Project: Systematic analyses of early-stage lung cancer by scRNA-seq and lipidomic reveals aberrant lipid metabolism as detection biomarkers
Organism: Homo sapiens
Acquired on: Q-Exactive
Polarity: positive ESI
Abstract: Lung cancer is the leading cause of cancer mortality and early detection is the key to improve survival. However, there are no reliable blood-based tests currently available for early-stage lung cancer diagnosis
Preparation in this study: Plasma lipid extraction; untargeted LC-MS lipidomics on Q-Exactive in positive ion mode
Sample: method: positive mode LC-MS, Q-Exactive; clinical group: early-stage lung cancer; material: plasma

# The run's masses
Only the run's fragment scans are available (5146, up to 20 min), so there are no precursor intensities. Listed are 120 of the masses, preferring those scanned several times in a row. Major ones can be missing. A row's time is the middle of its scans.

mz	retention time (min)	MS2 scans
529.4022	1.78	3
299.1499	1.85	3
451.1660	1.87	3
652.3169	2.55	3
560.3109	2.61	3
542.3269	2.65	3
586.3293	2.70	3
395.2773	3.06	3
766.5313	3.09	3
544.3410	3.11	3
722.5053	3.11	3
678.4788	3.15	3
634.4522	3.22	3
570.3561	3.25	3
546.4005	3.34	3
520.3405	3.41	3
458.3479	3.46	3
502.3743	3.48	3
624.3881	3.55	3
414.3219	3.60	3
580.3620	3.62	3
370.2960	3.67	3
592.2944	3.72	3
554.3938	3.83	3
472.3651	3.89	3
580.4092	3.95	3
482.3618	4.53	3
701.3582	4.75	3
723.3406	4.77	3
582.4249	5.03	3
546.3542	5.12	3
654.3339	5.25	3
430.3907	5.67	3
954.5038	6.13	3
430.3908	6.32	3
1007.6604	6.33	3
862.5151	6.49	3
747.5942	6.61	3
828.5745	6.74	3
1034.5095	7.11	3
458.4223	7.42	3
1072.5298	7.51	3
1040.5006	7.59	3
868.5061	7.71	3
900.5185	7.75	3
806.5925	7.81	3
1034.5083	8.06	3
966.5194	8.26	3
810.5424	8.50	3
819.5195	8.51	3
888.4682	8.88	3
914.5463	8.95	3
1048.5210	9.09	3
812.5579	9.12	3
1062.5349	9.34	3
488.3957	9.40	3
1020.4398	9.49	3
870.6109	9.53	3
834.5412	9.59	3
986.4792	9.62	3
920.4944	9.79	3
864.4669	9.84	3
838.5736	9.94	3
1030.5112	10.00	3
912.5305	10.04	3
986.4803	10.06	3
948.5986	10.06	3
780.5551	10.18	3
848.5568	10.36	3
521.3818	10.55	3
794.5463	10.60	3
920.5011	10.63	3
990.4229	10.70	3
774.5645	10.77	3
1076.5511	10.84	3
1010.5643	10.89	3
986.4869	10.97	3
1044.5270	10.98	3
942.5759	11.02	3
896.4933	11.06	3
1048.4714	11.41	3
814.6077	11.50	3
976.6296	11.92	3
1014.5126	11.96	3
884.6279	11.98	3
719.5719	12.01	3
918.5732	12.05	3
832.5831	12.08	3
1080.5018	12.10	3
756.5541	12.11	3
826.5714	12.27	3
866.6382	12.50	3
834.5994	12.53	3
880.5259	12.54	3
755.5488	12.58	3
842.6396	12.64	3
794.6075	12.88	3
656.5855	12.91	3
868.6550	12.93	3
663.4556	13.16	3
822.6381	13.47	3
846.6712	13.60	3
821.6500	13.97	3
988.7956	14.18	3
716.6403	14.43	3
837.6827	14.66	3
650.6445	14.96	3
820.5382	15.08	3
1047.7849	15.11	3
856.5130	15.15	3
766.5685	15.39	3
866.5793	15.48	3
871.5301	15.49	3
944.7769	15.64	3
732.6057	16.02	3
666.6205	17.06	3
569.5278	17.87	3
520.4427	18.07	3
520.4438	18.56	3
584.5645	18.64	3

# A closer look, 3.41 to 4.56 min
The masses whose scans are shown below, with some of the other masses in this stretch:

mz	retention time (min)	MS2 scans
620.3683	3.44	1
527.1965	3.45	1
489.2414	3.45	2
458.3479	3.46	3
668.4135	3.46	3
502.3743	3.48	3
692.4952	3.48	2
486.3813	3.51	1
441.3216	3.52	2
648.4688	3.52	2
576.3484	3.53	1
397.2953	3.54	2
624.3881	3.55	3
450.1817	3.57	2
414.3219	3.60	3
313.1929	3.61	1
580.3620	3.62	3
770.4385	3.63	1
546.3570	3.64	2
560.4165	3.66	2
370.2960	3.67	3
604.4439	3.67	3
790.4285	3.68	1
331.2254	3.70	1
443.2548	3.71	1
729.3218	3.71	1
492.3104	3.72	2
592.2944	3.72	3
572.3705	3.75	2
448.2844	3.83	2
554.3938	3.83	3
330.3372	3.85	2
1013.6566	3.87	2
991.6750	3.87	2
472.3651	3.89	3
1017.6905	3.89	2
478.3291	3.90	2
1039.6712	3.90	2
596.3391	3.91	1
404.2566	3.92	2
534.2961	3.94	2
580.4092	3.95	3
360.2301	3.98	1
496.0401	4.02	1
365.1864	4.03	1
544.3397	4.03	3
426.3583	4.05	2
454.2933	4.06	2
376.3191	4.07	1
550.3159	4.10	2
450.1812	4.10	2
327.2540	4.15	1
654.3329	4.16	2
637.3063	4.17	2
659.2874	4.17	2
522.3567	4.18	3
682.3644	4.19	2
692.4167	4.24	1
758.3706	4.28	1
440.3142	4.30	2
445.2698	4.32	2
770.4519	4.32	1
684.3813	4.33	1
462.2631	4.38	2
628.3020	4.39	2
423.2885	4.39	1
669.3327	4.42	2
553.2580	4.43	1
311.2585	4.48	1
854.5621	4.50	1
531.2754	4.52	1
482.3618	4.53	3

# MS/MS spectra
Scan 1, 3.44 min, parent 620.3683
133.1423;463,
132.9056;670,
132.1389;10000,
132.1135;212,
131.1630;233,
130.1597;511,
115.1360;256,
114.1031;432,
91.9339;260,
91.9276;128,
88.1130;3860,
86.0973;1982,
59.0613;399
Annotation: Low-mass fragments fit 132.1389 C7H18NO+, 130.1597 C8H20N+, 88.1130 C5H14N+, 86.0973 C5H12N+.

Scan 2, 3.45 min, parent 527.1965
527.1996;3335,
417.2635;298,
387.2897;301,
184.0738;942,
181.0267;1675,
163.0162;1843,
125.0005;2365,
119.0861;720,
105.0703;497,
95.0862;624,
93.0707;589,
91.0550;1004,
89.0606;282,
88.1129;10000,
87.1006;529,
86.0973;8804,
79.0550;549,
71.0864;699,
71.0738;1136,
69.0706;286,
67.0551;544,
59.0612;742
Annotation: Low-mass fragments fit 119.0861 C9H11+, 95.0862 C7H11+, 93.0707 C7H9+, 91.0550 C7H7+, 88.1129 C5H14N+, 86.0973 C5H12N+, 79.0550 C6H7+, 71.0864 C5H11+, 67.0551 C5H7+, 59.0612 C2H7N2+. Tentative formulas, best first: C32H28N2NaO4+, score 0.38.

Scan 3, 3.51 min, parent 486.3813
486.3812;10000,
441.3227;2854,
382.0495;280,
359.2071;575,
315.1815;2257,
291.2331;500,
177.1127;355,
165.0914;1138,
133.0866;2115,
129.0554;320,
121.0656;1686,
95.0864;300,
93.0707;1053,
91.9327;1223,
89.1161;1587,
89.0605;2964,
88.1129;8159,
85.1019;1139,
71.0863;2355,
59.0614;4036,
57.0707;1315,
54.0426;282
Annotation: Tentative composition C27H52NO6+. (p = 0.58).
Peak assignments: 486.3812 precursor | 441.3227 C25H45O6+ (loss of C2H7N) | 315.1815 C16H27O6+ | 165.0914 C10H13O2+ | 121.0656 C8H9O+ | 93.0707 C7H9+ | 85.1019 C6H13+ | 71.0863 C5H11+ | 57.0707 C4H9+

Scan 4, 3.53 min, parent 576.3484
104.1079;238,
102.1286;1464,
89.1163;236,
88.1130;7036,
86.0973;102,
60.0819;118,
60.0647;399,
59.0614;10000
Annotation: Low-mass fragments fit 102.1286 C6H16N+, 88.1130 C5H14N+, 59.0614 C2H7N2+.

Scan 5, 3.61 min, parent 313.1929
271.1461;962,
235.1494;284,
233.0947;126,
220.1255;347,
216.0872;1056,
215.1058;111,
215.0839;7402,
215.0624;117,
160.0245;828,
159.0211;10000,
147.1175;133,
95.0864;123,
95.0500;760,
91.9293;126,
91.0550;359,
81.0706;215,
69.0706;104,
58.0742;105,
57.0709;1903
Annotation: Ion C17H30O3P+, likely [M+H]+ of C17H29O3P; structure open. (p = 0.89).
Peak assignments: 271.1461 C14H24O3P+ (loss of C3H6) | 215.0839 C10H16O3P+ (loss of C7H14) | 159.0211 C6H8O3P+ | 57.0709 C4H9+

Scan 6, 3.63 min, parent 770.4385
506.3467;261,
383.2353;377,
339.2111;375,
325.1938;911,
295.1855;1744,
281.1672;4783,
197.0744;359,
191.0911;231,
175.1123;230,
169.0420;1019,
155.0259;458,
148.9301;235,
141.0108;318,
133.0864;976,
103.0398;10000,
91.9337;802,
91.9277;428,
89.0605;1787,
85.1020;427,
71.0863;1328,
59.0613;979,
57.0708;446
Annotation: Low-mass fragments fit 103.0398 C4H7O3+, 89.0605 C4H9O2+, 71.0863 C5H11+, 59.0613 C2H7N2+. Commonly read as 89.0605 (polyethylene glycol unit), though other structures fit.

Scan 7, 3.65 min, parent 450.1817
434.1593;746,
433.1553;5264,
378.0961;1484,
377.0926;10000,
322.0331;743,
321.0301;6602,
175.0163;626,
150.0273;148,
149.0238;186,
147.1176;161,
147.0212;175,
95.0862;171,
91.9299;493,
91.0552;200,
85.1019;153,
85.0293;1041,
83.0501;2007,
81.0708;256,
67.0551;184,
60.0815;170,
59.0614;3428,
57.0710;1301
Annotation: Neutral losses: NH3 to 433.1553. Tentative formulas, best first: C28H24N3O3+, score 0.74; C20H28N5O5S+, score 0.17. The first would be C28H23N3O3 as [M+H]+. Under C28H24N3O3+: fragment formulas: 433.1553 C28H21N2O3+, 377.0926 C24H13N2O3+, 85.0293 C4H5O2+, 83.0501 C5H7O+, 59.0614 C2H7N2+, 57.0710 C4H9+.

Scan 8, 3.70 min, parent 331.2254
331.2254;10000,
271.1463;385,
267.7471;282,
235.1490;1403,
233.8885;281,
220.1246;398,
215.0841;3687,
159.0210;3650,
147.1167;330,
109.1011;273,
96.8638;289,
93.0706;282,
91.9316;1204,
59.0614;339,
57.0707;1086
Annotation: Low-mass fragments fit 93.0706 C7H9+, 59.0614 C2H7N2+, 57.0707 C4H9+.

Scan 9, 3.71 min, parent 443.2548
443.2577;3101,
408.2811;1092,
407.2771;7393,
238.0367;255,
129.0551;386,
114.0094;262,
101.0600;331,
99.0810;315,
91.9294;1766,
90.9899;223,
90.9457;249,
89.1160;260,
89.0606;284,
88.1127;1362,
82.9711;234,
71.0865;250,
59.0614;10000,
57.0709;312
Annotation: Low-mass fragments fit 88.1127 C5H14N+, 59.0614 C2H7N2+.

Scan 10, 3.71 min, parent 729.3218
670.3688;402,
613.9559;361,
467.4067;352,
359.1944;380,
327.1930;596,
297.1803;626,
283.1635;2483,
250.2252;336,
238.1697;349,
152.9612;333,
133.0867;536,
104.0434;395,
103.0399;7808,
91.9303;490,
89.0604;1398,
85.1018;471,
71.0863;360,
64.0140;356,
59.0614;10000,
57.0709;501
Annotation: Low-mass fragments fit 103.0399 C4H7O3+, 89.0604 C4H9O2+, 59.0614 C2H7N2+, 57.0709 C4H9+.

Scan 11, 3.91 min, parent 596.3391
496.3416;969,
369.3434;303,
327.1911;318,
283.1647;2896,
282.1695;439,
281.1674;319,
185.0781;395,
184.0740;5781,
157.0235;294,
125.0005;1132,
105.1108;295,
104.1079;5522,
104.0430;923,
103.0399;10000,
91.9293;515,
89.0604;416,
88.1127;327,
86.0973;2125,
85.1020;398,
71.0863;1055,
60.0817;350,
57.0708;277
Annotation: Low-mass fragments fit 104.1079 C5H14NO+, 103.0399 C4H7O3+, 86.0973 C5H12N+, 71.0863 C5H11+. Commonly read as 104.1079 (choline), though other structures fit.

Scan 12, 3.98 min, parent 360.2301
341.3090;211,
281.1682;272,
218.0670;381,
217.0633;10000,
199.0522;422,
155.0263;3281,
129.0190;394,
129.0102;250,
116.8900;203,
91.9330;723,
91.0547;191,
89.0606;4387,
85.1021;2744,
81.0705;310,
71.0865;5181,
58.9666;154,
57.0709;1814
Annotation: Ion C19H35ClNO3+, likely [M+NH4]+ of C19H31ClO3; structure open. (p = 0.78).
Peak assignments: 217.0633 C10H14ClO3+ | 155.0263 C8H8ClO+ | 85.1021 C6H13+ | 71.0865 C5H11+ | 57.0709 C4H9+

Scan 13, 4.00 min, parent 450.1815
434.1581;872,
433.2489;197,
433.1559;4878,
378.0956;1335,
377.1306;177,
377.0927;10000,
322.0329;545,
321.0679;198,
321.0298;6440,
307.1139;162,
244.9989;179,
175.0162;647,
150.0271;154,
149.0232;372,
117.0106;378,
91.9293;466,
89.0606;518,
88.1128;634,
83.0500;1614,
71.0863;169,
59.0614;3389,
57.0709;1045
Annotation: Neutral losses: NH3 to 433.1559. Tentative formulas, best first: C28H24N3O3+, score 0.67; C20H28N5O5S+, score 0.18. The first would be C28H23N3O3 as [M+H]+. Under C28H24N3O3+: fragment formulas: 433.1559 C28H21N2O3+, 377.0927 C24H13N2O3+, 83.0500 C5H7O+, 59.0614 C2H7N2+, 57.0709 C4H9+.

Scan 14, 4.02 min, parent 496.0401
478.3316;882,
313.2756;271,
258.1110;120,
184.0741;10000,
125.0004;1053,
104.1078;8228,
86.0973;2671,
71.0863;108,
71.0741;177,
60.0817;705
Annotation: Low-mass fragments fit 104.1078 C5H14NO+, 86.0973 C5H12N+, 60.0817 C3H10N+. Commonly read as 104.1078 (choline), though other structures fit.

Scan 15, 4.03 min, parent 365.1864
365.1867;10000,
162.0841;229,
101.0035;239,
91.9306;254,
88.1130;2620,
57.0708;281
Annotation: Appears at about the same time as scan 12, and the two masses fit one molecule, C19H31ClO3, as [M+NH4]+ there and [M+Na]+ here. Without that clue: Ion C22H25N2O3+, likely [M+H]+ of C22H24N2O3; structure open. (p = 0.74).
Peak assignments: 365.1867 precursor | 88.1130 C5H14N+ | 57.0708 C4H9+
Chance of each structure for C22H24N2O3 [M+H]+: 12% CCCCN(C)C(=O)Nc1cccc(C#Cc2cccc(C(=O)OC)c2)c1 | 3% tribuzone, CC(C)(C)C(=O)CCC1C(=O)N(c2ccccc2)N(c2ccccc2)C1=O | 85% other

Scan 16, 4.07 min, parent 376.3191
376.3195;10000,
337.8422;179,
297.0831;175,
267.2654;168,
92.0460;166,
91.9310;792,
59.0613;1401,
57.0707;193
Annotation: Low-mass fragments fit 59.0613 C2H7N2+, 57.0707 C4H9+.

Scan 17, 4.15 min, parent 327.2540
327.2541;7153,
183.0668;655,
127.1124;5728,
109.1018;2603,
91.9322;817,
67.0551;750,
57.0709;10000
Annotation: Tentative composition C19H35O4+.
Peak assignments: 327.2541 precursor | 127.1124 C8H15O+ | 109.1018 C8H13+ | 67.0551 C5H7+ | 57.0709 C4H9+

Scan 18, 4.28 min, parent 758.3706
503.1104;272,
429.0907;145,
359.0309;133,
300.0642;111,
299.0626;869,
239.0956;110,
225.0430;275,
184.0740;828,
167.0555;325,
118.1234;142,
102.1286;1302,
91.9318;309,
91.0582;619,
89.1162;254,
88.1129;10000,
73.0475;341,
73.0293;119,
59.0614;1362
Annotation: Low-mass fragments fit 102.1286 C6H16N+, 88.1129 C5H14N+, 59.0614 C2H7N2+.

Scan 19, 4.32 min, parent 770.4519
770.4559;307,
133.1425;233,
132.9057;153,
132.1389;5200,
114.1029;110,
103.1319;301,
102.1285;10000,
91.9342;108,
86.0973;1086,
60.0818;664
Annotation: Low-mass fragments fit 132.1389 C7H18NO+, 102.1285 C6H16N+, 86.0973 C5H12N+, 60.0818 C3H10N+.

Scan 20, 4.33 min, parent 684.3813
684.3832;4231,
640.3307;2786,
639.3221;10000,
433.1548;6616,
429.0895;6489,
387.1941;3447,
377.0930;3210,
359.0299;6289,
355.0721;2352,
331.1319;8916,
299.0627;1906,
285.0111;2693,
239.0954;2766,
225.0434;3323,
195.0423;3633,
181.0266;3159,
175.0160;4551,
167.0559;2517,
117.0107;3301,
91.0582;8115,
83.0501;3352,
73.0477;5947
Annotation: Unassigned.

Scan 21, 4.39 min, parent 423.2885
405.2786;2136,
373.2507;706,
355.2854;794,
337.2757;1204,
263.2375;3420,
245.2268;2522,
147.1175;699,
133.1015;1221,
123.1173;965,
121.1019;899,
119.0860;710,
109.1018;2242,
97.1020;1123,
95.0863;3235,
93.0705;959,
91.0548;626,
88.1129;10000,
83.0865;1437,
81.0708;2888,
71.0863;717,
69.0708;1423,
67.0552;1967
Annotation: Neutral losses: H2O to 405.2786. Low-mass fragments fit 147.1175 C11H15+, 123.1173 C9H15+, 121.1019 C9H13+, 119.0860 C9H11+, 109.1018 C8H13+, 97.1020 C7H13+, 95.0863 C7H11+, 93.0705 C7H9+, 91.0548 C7H7+, 88.1129 C5H14N+, 83.0865 C6H11+, 81.0708 C6H9+, 71.0863 C5H11+, 69.0708 C5H9+, 67.0552 C5H7+. Tentative formulas, best first: C23H39N2O5+, score 0.36.

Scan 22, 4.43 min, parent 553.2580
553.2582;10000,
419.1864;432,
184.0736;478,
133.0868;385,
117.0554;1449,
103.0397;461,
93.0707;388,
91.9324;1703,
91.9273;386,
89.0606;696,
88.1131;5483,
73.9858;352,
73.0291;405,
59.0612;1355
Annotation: Low-mass fragments fit 117.0554 C5H9O3+, 103.0397 C4H7O3+, 93.0707 C7H9+, 89.0606 C4H9O2+, 88.1131 C5H14N+, 73.0291 C3H5O2+, 59.0612 C2H7N2+.

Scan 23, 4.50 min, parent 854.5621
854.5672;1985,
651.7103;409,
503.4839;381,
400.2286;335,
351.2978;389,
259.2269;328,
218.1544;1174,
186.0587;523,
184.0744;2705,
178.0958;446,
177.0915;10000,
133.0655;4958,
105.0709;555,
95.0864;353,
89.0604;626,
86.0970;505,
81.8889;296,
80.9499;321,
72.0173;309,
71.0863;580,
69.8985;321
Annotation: Low-mass fragments fit 105.0709 C8H9+, 89.0604 C4H9O2+, 86.0970 C5H12N+, 71.0863 C5H11+.

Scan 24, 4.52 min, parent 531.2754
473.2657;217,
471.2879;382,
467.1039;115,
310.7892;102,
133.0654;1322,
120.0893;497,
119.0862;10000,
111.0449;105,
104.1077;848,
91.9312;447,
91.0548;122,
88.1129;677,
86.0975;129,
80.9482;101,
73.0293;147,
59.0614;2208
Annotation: Low-mass fragments fit 119.0862 C9H11+, 104.1077 C5H14NO+, 88.1129 C5H14N+, 59.0614 C2H7N2+.

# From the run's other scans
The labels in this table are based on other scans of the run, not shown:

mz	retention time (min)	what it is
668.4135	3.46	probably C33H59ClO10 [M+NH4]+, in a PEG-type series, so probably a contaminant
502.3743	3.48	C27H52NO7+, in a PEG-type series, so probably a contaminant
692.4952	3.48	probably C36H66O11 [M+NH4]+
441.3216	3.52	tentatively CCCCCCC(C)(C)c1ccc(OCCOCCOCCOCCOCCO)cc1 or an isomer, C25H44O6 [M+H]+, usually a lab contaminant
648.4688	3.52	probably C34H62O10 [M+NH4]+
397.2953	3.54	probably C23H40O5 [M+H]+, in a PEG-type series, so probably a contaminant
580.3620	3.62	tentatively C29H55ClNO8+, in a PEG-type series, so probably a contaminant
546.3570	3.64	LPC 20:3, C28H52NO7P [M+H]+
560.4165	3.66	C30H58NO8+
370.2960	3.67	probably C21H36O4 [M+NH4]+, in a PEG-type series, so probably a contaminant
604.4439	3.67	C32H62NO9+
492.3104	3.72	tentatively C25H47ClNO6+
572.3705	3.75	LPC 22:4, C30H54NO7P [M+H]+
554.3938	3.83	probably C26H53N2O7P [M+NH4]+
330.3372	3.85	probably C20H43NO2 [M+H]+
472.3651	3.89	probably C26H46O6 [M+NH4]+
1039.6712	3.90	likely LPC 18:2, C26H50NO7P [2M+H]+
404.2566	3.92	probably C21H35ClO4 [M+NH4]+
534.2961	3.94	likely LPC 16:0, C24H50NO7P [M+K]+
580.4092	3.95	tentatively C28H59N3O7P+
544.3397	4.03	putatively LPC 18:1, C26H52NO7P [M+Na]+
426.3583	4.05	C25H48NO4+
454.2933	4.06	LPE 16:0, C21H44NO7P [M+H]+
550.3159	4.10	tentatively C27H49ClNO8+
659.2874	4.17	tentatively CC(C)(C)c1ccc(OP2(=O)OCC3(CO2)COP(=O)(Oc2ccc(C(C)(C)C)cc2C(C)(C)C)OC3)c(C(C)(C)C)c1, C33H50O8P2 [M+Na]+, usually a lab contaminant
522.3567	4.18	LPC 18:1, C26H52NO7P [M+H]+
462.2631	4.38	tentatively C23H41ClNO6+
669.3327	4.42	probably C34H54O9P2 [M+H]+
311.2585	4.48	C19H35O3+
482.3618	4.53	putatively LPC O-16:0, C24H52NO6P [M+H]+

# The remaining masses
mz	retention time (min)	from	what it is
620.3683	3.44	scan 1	unassigned
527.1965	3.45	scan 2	unassigned
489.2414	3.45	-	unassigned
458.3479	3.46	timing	probably [M+NH4]+ of the molecule that gives 441.3216 (tentatively CCCCCCC(C)(C)c1ccc(OCCOCCOCCOCCOCCO)cc1 or an isomer), usually a lab contaminant
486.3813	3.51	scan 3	tentatively C27H52NO6+
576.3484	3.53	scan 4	unassigned
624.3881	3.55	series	likely a PEG-type polymer or detergent, one of a series 44.026 Da apart in neutral mass
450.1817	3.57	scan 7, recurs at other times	unassigned (perhaps background, or a peak's tail)
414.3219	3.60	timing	probably [M+NH4]+ of the molecule that gives 397.2953 (C23H40O5), in a PEG-type series, so probably a contaminant
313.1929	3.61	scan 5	probably C17H29O3P [M+H]+
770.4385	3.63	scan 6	unassigned
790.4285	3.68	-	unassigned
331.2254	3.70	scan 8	unassigned
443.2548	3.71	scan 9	unassigned
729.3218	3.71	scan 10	unassigned
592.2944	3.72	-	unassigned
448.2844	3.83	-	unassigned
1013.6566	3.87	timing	probably [2M+Na]+ of the molecule that gives 534.2961 (likely LPC 16:0)
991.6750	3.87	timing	probably [2M+H]+ of the molecule that gives 534.2961 (likely LPC 16:0)
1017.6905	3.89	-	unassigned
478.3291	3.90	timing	probably [M+H-H2O]+ of the molecule that gives 534.2961 (likely LPC 16:0)
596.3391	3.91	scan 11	unassigned
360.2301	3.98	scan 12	probably C19H31ClO3 [M+NH4]+
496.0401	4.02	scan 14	unassigned
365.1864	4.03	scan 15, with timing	probably C22H24N2O3 [M+H]+, though it may just be [M+Na]+ of the molecule that gives 360.2301 (C19H31ClO3)
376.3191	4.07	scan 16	unassigned
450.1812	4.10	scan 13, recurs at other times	unassigned (perhaps background, or a peak's tail)
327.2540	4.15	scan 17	tentatively C19H35O4+
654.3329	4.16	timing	probably [M+NH4]+ of the molecule that gives 659.2874 (C33H50O8P2), usually a lab contaminant
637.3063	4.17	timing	probably [M+H]+ of the molecule that gives 659.2874 (C33H50O8P2), usually a lab contaminant
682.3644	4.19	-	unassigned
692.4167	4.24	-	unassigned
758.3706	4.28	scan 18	unassigned
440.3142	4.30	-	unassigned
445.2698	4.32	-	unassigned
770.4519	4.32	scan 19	unassigned
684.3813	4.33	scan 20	unassigned
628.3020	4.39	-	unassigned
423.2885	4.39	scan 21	unassigned
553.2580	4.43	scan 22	unassigned
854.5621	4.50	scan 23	unassigned
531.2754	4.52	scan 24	unassigned

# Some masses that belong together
- At 3.52 min, 2 masses probably come from one molecule, tentatively CCCCCCC(C)(C)c1ccc(OCCOCCOCCOCCOCCO)cc1 or an isomer (C25H44O6), usually a lab contaminant: 441.3216 [M+H]+ and 458.3479 [M+NH4]+.
- At 3.54 min, 2 masses probably come from one molecule, C23H40O5, in a PEG-type series, so probably a contaminant: 397.2953 [M+H]+ and 414.3219 [M+NH4]+.
- At 3.94 min, 4 masses probably come from one molecule, likely LPC 16:0 (C24H50NO7P): 534.2961 [M+K]+, 478.3291 [M+H-H2O]+, 991.6750 [2M+H]+ and 1013.6566 [2M+Na]+.
- At 4.17 min, 3 masses probably come from one molecule, tentatively CC(C)(C)c1ccc(OP2(=O)OCC3(CO2)COP(=O)(Oc2ccc(C(C)(C)C)cc2C(C)(C)C)OC3)c(C(C)(C)C)c1 (C33H50O8P2), usually a lab contaminant: 659.2874 [M+Na]+, 637.3063 [M+H]+ and 654.3329 [M+NH4]+.